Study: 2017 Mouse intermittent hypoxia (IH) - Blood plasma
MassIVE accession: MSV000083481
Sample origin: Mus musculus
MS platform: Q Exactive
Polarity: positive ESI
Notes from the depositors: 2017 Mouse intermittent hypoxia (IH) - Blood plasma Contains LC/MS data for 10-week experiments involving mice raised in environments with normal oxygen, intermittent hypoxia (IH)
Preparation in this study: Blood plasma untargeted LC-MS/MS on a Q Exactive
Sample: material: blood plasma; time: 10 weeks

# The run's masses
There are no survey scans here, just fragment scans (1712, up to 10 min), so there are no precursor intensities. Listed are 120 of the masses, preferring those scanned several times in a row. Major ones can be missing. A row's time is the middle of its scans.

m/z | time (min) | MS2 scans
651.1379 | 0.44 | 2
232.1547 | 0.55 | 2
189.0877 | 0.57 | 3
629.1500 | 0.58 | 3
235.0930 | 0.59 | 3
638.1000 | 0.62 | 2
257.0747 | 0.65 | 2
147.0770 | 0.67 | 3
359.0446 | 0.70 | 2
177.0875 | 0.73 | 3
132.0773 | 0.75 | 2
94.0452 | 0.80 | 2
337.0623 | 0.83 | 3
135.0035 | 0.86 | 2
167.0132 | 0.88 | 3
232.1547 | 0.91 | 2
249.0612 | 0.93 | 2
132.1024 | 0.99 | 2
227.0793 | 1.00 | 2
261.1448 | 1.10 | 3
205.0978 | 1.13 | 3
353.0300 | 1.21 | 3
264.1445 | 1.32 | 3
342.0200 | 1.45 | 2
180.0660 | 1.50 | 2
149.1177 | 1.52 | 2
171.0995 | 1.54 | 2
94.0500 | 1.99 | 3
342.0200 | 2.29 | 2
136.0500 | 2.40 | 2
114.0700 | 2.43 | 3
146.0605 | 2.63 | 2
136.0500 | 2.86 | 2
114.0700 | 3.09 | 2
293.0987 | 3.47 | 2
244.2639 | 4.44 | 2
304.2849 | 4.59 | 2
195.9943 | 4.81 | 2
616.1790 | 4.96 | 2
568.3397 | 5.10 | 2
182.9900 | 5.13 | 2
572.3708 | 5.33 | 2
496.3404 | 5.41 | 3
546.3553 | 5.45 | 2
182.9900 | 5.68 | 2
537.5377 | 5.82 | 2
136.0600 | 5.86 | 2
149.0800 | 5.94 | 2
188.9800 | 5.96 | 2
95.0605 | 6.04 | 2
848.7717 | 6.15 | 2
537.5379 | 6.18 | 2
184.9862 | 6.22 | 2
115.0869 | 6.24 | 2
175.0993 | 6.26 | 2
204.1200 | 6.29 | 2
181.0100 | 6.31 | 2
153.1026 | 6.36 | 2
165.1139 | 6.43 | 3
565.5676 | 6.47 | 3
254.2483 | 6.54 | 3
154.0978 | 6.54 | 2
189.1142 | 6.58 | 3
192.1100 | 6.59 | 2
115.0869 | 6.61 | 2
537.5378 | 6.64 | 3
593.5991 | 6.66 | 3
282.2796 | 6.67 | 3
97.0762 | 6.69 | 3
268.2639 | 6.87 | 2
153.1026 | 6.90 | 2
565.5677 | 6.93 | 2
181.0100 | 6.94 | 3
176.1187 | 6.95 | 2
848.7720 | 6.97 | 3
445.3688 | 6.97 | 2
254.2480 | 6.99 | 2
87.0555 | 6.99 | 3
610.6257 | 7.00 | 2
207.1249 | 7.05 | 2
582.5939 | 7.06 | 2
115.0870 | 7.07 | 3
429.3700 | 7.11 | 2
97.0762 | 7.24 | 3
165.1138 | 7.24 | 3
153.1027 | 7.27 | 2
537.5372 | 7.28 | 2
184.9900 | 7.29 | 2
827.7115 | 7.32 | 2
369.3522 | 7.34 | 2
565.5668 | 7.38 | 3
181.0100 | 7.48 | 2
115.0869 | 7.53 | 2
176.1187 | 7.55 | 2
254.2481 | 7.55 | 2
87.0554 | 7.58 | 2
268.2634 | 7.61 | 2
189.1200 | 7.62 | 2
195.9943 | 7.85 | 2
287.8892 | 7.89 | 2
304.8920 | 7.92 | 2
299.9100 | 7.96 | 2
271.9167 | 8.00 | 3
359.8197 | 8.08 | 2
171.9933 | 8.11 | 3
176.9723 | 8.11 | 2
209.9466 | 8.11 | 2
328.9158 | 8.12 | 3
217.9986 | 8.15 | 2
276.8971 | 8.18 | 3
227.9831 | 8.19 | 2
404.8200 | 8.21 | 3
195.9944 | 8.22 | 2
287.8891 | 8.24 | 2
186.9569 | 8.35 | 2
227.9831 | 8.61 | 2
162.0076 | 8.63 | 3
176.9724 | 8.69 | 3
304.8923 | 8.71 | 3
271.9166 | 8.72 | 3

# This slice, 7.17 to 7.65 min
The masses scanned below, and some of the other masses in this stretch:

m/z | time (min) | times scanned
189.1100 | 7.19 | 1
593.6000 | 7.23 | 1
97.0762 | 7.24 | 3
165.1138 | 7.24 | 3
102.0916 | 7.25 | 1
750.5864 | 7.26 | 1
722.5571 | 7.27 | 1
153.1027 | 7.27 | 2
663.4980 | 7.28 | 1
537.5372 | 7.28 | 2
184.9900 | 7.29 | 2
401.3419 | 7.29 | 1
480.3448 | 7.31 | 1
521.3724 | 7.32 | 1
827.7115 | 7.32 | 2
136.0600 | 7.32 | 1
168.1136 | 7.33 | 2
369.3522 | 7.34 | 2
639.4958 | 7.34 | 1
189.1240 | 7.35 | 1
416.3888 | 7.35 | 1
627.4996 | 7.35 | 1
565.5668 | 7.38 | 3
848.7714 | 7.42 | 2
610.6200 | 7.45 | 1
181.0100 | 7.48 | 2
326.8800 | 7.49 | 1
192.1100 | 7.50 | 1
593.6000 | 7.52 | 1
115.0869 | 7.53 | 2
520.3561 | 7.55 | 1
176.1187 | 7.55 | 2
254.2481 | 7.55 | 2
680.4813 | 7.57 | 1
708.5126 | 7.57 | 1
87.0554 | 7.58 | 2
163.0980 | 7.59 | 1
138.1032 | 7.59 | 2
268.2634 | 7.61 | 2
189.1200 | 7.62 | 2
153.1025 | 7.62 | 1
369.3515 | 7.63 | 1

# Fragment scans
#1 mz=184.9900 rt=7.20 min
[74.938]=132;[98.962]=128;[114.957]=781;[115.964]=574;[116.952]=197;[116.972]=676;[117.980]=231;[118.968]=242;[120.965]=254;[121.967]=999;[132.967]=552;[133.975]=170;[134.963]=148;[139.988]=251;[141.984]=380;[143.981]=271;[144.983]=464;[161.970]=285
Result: Likely inorganic or metal-containing ion. Estimated probability 0.80.

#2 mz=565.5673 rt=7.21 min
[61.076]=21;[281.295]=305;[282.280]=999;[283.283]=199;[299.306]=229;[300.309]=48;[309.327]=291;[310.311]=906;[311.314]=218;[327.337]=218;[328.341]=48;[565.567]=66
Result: [M+H]+ of C36H72N2O2; probably N-[2-(hexadecanoylamino)ethyl]octadecanamide, CCCCCCCCCCCCCCCCCC(=O)NCCNC(=O)CCCCCCCCCCCCCCC or a near isomer. Estimated probability 0.73. Class: Fatty Acyls.
Fragment ions:
- m/z 565.567 C36H73N2O2+ (precursor)
- m/z 327.337 C20H43N2O+
- m/z 310.311 C20H40NO+
- m/z 309.327 C20H41N2+
- m/z 299.306 C18H39N2O+
- m/z 282.280 C18H36NO+
- m/z 281.295 C18H37N2+

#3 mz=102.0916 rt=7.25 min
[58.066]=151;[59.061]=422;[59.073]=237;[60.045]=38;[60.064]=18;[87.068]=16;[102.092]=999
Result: Ion formula C5H12NO+; adduct and structure open.

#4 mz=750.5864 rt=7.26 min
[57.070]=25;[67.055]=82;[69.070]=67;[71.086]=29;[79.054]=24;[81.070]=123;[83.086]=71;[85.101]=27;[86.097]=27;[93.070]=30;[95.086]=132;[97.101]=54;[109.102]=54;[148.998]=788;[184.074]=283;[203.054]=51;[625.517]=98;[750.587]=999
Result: Low-mass fragments fit 109.102 C8H13+, 97.101 C7H13+, 95.086 C7H11+, 83.086 C6H11+, 81.070 C6H9+, 69.070 C5H9+, 67.055 C5H7+. No confident formula. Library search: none.

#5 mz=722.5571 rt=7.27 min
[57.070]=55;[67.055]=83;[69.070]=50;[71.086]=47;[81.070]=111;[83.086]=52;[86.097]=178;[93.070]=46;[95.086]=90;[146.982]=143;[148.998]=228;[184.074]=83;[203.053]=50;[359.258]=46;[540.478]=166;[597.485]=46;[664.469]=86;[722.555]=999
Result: Low-mass fragments fit 95.086 C7H11+, 93.070 C7H9+, 86.097 C5H12N+, 83.086 C6H11+, 81.070 C6H9+, 71.086 C5H11+, 69.070 C5H9+, 67.055 C5H7+, 57.070 C4H9+. No confident formula. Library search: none.

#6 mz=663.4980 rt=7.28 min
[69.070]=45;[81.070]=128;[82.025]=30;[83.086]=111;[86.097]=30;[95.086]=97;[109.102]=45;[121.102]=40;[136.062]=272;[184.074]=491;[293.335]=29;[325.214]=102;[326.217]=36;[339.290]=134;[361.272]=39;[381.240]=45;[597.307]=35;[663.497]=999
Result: Low-mass fragments fit 121.102 C9H13+, 109.102 C8H13+, 95.086 C7H11+, 86.097 C5H12N+, 83.086 C6H11+, 81.070 C6H9+, 69.070 C5H9+. No confident formula. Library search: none.

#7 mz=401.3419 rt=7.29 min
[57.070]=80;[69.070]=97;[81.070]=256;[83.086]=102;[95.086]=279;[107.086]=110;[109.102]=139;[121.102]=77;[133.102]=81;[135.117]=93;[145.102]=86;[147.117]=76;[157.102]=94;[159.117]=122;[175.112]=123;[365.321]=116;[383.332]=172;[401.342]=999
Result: [M+H]+ of C27H44O2; probably 7-Oxocholesterol, CC(C)CCCC(C)C1CCC2C3C(=O)C=C4CC(O)CCC4(C)C3CCC12C or a near isomer. Estimated probability 0.76. Class: Steroids and steroid derivatives.
Candidates for C27H44O2 [M+H]+, with the chance of each:
- 7-Oxocholesterol, CC(C)CCCC(C)C1CCC2C3C(=O)C=C4CC(O)CCC4(C)C3CCC12C: 45%
- CC(C)CCCC(C)C1CCC2C3C(=O)C4OC45CCCCC5(C)C3CCC12C: 6%
- 7-Dehydrocholesterol 5,6-oxide, CC(C)CCCC(C)C1CCC2C3=CC4OC45CC(O)CCC5(C)C3CCC21C: 4%
- none of these: 45%
Fragment ions:
- m/z 401.342 C27H45O2+ (precursor)
- m/z 383.332 C27H43O+
- m/z 365.321 C27H41+
- m/z 175.112 C12H15O+
- m/z 159.117 C12H15+
- m/z 157.102 C12H13+
- m/z 147.117 C11H15+
- m/z 145.102 C11H13+
- m/z 135.117 C10H15+
- m/z 133.102 C10H13+
- m/z 121.102 C9H13+
- m/z 109.102 C8H13+
- m/z 107.086 C8H11+
- m/z 95.086 C7H11+
- m/z 83.086 C6H11+
- m/z 81.070 C6H9+
- m/z 69.070 C5H9+
- m/z 57.070 C4H9+

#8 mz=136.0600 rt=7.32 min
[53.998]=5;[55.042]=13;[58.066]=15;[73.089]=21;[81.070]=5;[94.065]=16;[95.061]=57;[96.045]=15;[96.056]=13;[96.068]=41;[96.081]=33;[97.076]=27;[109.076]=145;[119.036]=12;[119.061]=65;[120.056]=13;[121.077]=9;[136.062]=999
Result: Low-mass fragments fit 97.076 C5H9N2+, 58.066 C3H8N+. No confident formula. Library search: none.

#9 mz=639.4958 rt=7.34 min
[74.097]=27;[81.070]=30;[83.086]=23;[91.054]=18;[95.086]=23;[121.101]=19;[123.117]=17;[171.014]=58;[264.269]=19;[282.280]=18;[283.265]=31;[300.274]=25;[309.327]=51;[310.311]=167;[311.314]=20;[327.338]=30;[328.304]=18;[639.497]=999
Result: Best ion formula, uncertain: C36H67N2O7+. Estimated probability 0.65.
Fragment ions:
- m/z 639.497 C36H67N2O7+ (precursor)
- m/z 327.338 C20H43N2O+
- m/z 310.311 C20H40NO+
- m/z 309.327 C20H41N2+
- m/z 283.265 C18H35O2+
- m/z 282.280 C18H36NO+
- m/z 264.269 C18H34N+
- m/z 123.117 C9H15+
- m/z 121.101 C9H13+
- m/z 95.086 C7H11+
- m/z 91.054 C7H7+
- m/z 83.086 C6H11+
- m/z 81.070 C6H9+
- m/z 74.097 C4H12N+

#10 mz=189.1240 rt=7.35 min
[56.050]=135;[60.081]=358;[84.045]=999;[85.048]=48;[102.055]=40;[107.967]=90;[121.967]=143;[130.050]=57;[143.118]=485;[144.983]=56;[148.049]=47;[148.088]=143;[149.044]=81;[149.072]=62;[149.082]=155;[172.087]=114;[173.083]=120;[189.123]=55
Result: Best ion formula, uncertain: C8H17N2O3+. Estimated probability 0.54. Class: Carboxylic acids and derivatives.
Candidates for C8H16N2O3 [M+H]+, with the chance of each:
- CC(C)NC(=O)CCC(N)C(=O)O: 6%
- DIBOA tetrahexose, C[N+](C)(C)C(CCC(N)=O)C(=O)[O-]: 5%
- 2-amino-5-oxo-5-(propylamino)pentanoic acid, CCCNC(=O)CCC(N)C(=O)O: 4%
- none of these: 85%
Fragment ions:
- m/z 189.123 C8H17N2O3+ (precursor)
- m/z 143.118 C7H15N2O+
- m/z 130.050 C5H8NO3+
- m/z 102.055 C4H8NO2+
- m/z 84.045 C4H6NO+
- m/z 60.081 C3H10N+
- m/z 56.050 C3H6N+

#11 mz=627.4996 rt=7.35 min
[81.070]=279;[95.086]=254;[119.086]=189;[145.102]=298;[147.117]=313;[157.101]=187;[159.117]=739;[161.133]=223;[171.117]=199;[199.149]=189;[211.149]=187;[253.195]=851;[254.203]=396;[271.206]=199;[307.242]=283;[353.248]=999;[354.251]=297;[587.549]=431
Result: Best ion formula, uncertain: C40H67O5+. Estimated probability 0.69.
Candidates for C40H66O5 [M+H]+, with the chance of each:
- CCCCCCCCCCCCCCCC(=O)OC1CCC2(C)C(CC(=O)C3C2CCC2(C)C(C(C)C=CC(=O)O)CCC32)C1 (in silico): 10%
- none of these: 90%
Fragment ions:
- m/z 353.248 C24H33O2+
- m/z 307.242 C23H31+
- m/z 271.206 C19H27O+
- m/z 254.203 C19H26+•
- m/z 253.195 C19H25+
- m/z 211.149 C16H19+
- m/z 199.149 C15H19+
- m/z 171.117 C13H15+
- m/z 161.133 C12H17+
- m/z 159.117 C12H15+
- m/z 157.101 C12H13+
- m/z 147.117 C11H15+
- m/z 145.102 C11H13+
- m/z 119.086 C9H11+
- m/z 95.086 C7H11+
- m/z 81.070 C6H9+

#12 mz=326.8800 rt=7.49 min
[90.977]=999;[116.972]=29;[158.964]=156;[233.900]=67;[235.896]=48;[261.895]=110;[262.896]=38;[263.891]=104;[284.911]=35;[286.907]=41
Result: Likely inorganic or metal-containing ion. Estimated probability 0.80.

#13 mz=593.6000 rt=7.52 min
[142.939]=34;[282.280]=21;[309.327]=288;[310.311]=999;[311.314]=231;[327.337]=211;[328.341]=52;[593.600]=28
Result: [M+H]+ of C38H76N2O2; probably CCCCCCCCCCCCCCCCCC(=O)NCCNC(=O)CCCCCCCCCCCCCCCCC or a near isomer. Estimated probability 0.75. Class: Fatty Acyls.
Fragment ions:
- m/z 593.600 C38H77N2O2+ (precursor)
- m/z 327.337 C20H43N2O+
- m/z 310.311 C20H40NO+
- m/z 309.327 C20H41N2+

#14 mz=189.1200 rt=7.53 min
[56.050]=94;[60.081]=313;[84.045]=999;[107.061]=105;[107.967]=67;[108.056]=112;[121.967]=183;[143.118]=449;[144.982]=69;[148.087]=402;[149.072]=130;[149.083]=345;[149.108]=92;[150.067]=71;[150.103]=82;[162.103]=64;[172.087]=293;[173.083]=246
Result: Low-mass fragments fit 60.081 C3H10N+. No confident formula. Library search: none.

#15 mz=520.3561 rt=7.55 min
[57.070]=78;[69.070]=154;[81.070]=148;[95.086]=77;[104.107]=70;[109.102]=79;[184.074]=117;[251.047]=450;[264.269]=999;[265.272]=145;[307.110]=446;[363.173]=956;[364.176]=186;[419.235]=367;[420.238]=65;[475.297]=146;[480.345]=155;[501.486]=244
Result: Low-mass fragments fit 109.102 C8H13+, 104.107 C5H14NO+, 95.086 C7H11+, 81.070 C6H9+, 69.070 C5H9+, 57.070 C4H9+. Candidate ion formulas, none certain: C30H51NO4P+, score 0.11. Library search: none.

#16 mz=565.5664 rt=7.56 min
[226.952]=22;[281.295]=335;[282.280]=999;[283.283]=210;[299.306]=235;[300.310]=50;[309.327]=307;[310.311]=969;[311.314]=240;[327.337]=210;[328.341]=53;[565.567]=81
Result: [M+H]+ of C36H72N2O2; probably N-[2-(hexadecanoylamino)ethyl]octadecanamide, CCCCCCCCCCCCCCCCCC(=O)NCCNC(=O)CCCCCCCCCCCCCCC or a near isomer. Estimated probability 0.73. Class: Fatty Acyls.
Fragment ions:
- m/z 565.567 C36H73N2O2+ (precursor)
- m/z 327.337 C20H43N2O+
- m/z 310.311 C20H40NO+
- m/z 309.327 C20H41N2+
- m/z 299.306 C18H39N2O+
- m/z 282.280 C18H36NO+
- m/z 281.295 C18H37N2+

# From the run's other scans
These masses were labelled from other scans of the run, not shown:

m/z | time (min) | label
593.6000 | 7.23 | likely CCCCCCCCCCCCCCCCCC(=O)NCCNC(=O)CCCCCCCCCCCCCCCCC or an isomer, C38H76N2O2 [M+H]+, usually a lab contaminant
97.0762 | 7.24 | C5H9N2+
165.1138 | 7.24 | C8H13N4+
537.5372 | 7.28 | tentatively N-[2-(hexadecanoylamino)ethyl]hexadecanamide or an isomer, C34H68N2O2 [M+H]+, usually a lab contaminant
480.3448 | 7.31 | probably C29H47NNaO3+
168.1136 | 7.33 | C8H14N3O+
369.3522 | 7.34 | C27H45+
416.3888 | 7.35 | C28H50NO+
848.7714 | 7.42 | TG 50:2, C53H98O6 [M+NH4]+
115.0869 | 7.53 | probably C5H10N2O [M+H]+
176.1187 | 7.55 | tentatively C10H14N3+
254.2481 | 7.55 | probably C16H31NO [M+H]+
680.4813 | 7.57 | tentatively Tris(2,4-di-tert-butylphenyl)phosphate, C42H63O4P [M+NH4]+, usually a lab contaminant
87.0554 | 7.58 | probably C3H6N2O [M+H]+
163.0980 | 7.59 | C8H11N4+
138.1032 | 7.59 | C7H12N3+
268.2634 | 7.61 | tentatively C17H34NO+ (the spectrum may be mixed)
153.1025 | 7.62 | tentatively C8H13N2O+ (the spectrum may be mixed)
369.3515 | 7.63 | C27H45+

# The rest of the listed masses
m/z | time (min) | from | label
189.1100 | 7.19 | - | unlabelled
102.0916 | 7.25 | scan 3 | probably C5H12NO+
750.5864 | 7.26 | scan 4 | unlabelled
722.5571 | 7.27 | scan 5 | unlabelled
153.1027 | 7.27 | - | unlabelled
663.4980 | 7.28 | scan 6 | unlabelled
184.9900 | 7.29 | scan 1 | probably an inorganic or metal-containing ion
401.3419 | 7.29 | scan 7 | likely 7-Oxocholesterol or an isomer, C27H44O2 [M+H]+
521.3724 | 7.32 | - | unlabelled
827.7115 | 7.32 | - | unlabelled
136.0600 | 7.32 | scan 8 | unlabelled
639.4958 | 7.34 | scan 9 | tentatively C36H67N2O7+
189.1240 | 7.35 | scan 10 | tentatively C8H17N2O3+
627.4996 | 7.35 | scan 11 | tentatively C40H67O5+
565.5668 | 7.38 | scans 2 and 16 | likely N-[2-(hexadecanoylamino)ethyl]octadecanamide or an isomer, C36H72N2O2 [M+H]+, usually a lab contaminant
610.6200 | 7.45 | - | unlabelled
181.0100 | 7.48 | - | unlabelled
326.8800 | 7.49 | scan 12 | probably an inorganic or metal-containing ion
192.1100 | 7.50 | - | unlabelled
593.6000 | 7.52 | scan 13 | likely CCCCCCCCCCCCCCCCCC(=O)NCCNC(=O)CCCCCCCCCCCCCCCCC or an isomer, C38H76N2O2 [M+H]+, usually a lab contaminant
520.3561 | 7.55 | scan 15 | unlabelled
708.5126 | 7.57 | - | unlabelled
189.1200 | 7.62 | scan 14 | unlabelled